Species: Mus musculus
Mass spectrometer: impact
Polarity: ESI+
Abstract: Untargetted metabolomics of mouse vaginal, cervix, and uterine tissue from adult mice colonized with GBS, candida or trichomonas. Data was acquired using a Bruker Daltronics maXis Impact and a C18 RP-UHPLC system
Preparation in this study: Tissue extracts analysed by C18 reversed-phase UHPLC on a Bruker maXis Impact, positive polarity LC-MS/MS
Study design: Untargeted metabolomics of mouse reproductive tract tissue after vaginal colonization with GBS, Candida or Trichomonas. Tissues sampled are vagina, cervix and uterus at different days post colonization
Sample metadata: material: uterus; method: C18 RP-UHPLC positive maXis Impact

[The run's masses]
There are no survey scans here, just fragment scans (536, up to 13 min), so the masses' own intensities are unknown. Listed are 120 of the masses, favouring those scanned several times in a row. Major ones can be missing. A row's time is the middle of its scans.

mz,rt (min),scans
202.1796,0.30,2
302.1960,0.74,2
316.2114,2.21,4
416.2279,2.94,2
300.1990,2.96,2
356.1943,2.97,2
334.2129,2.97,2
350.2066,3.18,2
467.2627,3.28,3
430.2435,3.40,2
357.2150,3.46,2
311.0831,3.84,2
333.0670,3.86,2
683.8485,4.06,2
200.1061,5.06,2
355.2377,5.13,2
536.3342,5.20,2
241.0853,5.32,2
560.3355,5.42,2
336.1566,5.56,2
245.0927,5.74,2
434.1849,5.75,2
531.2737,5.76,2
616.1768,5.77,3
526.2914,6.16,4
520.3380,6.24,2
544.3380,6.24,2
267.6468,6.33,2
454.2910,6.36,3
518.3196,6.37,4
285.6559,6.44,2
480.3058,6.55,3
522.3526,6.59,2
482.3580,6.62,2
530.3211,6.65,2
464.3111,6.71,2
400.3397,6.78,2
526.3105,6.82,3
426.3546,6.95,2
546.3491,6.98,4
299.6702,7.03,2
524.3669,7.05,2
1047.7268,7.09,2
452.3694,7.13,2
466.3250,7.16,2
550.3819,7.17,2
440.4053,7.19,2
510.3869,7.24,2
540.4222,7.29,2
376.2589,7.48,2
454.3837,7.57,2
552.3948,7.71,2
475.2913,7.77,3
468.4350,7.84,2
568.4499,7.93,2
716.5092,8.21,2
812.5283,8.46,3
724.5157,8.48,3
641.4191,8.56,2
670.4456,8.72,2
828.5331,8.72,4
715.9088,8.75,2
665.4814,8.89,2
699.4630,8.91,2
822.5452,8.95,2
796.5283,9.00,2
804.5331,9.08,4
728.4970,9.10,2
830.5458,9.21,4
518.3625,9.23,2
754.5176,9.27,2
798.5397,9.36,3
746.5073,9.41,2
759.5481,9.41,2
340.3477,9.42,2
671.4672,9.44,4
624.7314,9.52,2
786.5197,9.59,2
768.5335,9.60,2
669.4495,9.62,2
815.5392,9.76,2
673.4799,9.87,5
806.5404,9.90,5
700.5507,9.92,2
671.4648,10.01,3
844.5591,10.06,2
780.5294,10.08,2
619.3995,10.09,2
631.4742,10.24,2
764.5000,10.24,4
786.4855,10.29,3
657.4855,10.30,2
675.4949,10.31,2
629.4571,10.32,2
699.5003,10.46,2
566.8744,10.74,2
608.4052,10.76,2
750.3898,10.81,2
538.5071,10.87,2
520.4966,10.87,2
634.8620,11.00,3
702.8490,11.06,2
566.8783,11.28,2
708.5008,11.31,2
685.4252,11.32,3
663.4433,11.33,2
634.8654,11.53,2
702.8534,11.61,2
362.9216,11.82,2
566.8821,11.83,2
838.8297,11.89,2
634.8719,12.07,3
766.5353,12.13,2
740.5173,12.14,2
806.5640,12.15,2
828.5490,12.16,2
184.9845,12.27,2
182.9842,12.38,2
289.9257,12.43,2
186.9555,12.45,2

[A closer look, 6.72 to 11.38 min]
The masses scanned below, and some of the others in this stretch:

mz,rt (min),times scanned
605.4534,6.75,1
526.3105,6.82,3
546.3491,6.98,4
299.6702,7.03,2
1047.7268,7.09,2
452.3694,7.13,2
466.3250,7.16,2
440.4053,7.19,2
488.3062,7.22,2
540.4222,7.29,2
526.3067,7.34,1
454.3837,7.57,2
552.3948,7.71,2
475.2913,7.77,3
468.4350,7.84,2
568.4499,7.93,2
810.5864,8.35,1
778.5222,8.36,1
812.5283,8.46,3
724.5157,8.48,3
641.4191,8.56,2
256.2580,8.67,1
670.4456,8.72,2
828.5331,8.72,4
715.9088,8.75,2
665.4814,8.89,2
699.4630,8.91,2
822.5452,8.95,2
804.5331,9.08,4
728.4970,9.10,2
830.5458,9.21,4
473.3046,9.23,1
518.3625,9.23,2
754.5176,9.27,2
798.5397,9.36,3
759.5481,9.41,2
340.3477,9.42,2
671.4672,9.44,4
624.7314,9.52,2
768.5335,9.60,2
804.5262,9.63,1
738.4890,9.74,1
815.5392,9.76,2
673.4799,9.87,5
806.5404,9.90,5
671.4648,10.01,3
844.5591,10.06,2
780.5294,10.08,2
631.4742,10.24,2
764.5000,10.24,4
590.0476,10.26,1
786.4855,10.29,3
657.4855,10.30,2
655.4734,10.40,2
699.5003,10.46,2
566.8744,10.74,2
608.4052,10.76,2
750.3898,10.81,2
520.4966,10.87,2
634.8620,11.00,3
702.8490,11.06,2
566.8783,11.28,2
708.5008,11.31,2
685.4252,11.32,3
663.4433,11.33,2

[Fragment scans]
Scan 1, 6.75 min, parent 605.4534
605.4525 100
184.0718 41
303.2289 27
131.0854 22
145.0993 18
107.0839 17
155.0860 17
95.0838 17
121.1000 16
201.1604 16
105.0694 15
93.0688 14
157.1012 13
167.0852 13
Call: The ion at 303.2289 would be the monomer if this is a proton-bound dimer. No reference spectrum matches. Formula candidates: C40H61O4+, score 0.32. By mass alone: 131.0854 C10H11+, 105.0694 C8H9+.

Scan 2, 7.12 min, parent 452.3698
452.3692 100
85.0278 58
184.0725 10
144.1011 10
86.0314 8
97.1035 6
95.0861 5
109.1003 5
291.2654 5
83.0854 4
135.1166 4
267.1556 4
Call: Composition C27H50NO4+; not identified further. Estimated probability 1.00. Likely class: Fatty Acyls.
Assigned peaks:
  83.0854: C6H11+
  85.0278: C4H5O2+
  95.0861: C7H11+
  109.1003: C8H13+
  135.1166: C10H15+
  144.1011: C7H14NO2+
  267.1556: C15H23O4+
  291.2654: C20H35O+
  452.3692: C27H50NO4+ (precursor)

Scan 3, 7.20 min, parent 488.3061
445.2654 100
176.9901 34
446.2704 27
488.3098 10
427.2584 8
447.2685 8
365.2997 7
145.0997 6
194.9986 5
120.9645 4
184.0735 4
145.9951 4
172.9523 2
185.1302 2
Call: Likely the lipid LPE O-18:1 (C23H48NO6P, [M+Na]+). Estimated probability 0.71.
Assigned peaks:
  145.0997: C11H13+
  176.9901: C3H7NaO5P+
  365.2997: C21H42NaO3+
  427.2584: C21H41NaO5P+
  445.2654: C21H43NaO6P+
  488.3098: C23H48NNaO6P+ (precursor)

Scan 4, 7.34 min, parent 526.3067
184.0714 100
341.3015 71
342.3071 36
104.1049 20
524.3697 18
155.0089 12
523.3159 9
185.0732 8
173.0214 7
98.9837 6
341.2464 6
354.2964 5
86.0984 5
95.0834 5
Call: Tentatively the lipid LPS 18:0 (C24H48NO9P, [M+H]+). Estimated probability 0.57.
Assigned peaks:
  95.0834: C7H11+
  98.9837: H4O4P+
  104.1049: C5H14NO+
  155.0089: C3H8O5P+
  341.2464: C23H33O2+
  341.3015: C21H41O3+
  354.2964: C21H40NO3+

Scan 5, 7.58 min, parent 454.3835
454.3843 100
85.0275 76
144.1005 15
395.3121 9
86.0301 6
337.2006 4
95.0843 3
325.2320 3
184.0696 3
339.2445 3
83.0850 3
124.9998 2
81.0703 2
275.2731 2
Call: Tentatively the lipid CAR 20:1 (C27H52NO4, [M]+). Estimated probability 0.60.
Assigned peaks:
  85.0275: C4H5O2+
  95.0843: C7H11+
  144.1005: C7H14NO2+
  395.3121: C24H43O4+
  454.3843: C27H52NO4+ (precursor)

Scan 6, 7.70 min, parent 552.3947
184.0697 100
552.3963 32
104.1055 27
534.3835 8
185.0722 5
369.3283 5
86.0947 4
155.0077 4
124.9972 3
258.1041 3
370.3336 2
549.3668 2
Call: Composition C28H59NO7P+; not identified further.

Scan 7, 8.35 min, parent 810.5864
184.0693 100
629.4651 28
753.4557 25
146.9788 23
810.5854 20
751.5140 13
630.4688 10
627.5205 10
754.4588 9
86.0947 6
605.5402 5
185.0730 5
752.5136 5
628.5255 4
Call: Ion formula probably C44H86NNaO8P+. This scan alone may not settle the call. Estimated probability 0.71.
Assigned peaks:
  86.0947: C5H12N+
  751.5140: C41H77NaO8P+
  752.5136: C40H76NNaO8P+
  810.5854: C44H86NNaO8P+ (precursor)

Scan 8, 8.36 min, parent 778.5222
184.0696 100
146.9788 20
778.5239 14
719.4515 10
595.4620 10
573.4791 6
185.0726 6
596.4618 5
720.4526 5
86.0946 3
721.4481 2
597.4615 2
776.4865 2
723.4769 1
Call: Ion formula probably C42H78NNaO8P+. Estimated probability 0.87. Likely class: Glycerophospholipids.
Assigned peaks:
  719.4515: C39H69NaO8P+
  778.5239: C42H78NNaO8P+ (precursor)

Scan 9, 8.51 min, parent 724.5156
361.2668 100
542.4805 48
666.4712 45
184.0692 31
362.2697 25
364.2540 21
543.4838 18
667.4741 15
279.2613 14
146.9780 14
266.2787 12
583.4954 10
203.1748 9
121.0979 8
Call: Ion formula probably C39H76NNaO7P+. This ion alone may not settle the call. Estimated probability 0.52.
Assigned peaks:
  279.2613: C17H36NaO+
  361.2668: C21H38NaO3+

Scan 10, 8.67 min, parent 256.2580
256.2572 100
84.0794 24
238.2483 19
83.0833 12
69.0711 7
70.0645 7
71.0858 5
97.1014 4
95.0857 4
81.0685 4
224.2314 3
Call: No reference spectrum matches. No confident formula. Losses from the precursor: H2O to 238.2483, CH4O to 224.2314.

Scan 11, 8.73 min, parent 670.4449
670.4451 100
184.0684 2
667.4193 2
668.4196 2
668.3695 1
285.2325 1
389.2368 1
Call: Ion formula probably C36H65NO8P+. This scan alone may not settle the call.

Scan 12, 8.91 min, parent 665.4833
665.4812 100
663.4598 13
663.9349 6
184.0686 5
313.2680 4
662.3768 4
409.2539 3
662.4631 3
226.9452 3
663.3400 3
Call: Ion formula probably C34H70N2O8P+.

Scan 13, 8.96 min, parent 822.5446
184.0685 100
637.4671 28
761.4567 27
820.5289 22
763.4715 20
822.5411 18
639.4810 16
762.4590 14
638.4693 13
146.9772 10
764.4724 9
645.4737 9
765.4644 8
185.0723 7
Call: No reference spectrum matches. No confident formula. Losses from the precursor: C3H9N to 763.4715.

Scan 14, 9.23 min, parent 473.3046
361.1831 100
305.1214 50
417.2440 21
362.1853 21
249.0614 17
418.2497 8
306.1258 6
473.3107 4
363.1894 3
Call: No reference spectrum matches. Formula candidates: C23H46NaO8+, score 0.08. Losses from the precursor: C4H8 to 417.2440.

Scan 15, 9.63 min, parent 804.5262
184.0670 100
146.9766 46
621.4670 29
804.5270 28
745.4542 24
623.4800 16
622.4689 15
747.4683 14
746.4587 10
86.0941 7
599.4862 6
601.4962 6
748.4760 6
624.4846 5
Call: Ion formula probably C44H80KNO7P+. This ion alone may not settle the call.

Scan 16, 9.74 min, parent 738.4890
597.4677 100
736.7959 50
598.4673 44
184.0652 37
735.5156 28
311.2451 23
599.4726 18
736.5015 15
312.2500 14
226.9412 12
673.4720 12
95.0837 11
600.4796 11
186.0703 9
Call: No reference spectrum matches. No confident formula. Losses from the precursor: C2H8NO4P to 597.4677.

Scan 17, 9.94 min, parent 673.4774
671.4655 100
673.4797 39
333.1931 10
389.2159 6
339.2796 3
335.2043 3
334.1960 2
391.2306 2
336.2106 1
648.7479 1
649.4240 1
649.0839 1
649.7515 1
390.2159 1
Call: Ion formula probably C39H68NaO7+. The selected precursor is its M+2 isotope peak.

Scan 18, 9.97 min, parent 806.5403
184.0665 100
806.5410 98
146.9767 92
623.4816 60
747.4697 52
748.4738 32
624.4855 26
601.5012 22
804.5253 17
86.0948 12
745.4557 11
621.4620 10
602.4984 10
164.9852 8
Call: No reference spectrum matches. No confident formula. Losses from the precursor: C3H9N to 747.4697. By mass alone: 86.0948 C5H12N+.

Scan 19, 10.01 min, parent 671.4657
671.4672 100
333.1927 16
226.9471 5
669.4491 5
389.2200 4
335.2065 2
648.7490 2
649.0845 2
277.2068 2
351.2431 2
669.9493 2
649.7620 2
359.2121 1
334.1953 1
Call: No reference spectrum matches. Formula candidates: C34H69N2NaO7P+, score 0.12.

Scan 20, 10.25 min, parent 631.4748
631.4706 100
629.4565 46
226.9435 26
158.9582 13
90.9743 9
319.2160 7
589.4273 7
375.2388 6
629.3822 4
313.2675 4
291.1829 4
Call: Ion formula probably C37H66NaO6+. The selected precursor is its M+2 isotope peak.

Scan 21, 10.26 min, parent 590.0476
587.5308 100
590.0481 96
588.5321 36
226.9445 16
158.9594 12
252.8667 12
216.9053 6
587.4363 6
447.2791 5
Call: Reads as inorganic or metal-containing ion. This scan alone may not settle the call. Estimated probability 0.76.

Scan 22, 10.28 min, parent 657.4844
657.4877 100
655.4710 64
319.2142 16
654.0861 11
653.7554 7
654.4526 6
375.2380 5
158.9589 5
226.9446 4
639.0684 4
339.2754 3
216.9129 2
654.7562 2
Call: Ion formula probably C39H68NaO6+. The selected precursor is its M+2 isotope peak.

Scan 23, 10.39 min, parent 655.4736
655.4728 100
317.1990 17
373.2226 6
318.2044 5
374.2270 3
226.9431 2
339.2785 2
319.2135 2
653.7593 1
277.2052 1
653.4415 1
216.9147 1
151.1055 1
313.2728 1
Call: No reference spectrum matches. Formula candidates: C34H69N2NaO6P+, score 0.14. By mass alone: 151.1055 C5H15N2O3+.

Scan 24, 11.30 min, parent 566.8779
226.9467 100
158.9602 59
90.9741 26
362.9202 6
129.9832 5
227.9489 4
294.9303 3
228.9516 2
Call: Reads as inorganic or metal-containing ion. Estimated probability 0.80.

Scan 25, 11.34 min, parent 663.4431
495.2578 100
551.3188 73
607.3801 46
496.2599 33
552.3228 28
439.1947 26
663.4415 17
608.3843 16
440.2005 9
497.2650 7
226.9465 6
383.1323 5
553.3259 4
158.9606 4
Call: Ion formula probably C42H64O4P+. This scan alone may not settle the call. Some main peaks are unassigned, so the spectrum may be mixed.

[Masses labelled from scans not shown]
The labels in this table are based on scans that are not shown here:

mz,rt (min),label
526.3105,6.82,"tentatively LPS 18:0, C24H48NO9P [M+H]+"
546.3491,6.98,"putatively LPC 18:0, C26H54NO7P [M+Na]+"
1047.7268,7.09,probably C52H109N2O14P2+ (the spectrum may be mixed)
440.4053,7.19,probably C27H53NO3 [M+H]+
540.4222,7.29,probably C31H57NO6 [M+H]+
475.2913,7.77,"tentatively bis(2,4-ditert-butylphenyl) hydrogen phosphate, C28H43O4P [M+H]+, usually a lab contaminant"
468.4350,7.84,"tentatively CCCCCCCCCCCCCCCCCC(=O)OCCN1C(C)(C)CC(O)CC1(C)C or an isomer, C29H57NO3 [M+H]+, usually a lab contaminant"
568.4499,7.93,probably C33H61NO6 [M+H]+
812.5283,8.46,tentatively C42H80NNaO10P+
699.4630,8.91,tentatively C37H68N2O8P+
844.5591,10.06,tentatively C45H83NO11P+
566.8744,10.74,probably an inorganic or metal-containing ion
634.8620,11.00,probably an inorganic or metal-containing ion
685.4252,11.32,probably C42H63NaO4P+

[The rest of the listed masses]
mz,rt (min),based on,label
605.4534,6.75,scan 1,no label
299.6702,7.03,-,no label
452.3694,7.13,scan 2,C27H50NO4+
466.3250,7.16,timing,probably [M+H]+ of the molecule that gives 488.3062 (likely LPE O-18:1)
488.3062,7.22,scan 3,"likely LPE O-18:1, C23H48NO6P [M+Na]+"
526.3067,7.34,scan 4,"tentatively LPS 18:0, C24H48NO9P [M+H]+"
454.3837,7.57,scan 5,"tentatively CAR 20:1, C27H52NO4 [M]+"
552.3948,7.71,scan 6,probably C28H59NO7P+
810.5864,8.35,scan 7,tentatively C44H86NNaO8P+
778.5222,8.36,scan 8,tentatively C42H78NNaO8P+
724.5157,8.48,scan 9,tentatively C39H76NNaO7P+
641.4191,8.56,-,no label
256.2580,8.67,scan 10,no label
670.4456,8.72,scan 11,tentatively C36H65NO8P+
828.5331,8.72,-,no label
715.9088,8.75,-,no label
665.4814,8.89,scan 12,tentatively C34H70N2O8P+
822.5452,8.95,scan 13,no label
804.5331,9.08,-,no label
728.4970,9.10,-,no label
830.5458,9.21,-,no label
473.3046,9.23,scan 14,no label
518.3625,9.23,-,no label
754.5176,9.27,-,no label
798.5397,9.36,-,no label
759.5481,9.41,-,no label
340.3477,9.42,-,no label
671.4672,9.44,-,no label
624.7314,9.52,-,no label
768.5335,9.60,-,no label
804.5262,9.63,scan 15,tentatively C44H80KNO7P+
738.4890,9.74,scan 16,no label
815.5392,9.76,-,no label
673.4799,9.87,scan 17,perhaps an isotope peak of C39H68NaO7+
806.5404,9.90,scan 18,no label
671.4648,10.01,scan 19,no label
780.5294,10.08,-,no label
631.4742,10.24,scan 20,perhaps an isotope peak of C37H66NaO6+
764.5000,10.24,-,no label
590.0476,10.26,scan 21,probably an inorganic or metal-containing ion
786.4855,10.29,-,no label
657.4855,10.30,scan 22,perhaps an isotope peak of C39H68NaO6+
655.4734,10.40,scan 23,no label
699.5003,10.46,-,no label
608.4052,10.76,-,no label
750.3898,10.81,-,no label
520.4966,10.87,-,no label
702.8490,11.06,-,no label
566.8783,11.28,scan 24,probably an inorganic or metal-containing ion
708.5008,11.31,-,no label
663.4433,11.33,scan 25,tentatively C42H64O4P+ (the spectrum may be mixed)

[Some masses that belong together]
- At 7.22 min, 2 masses probably come from one molecule, likely LPE O-18:1 (C23H48NO6P): 488.3062 [M+Na]+ and 466.3250 [M+H]+.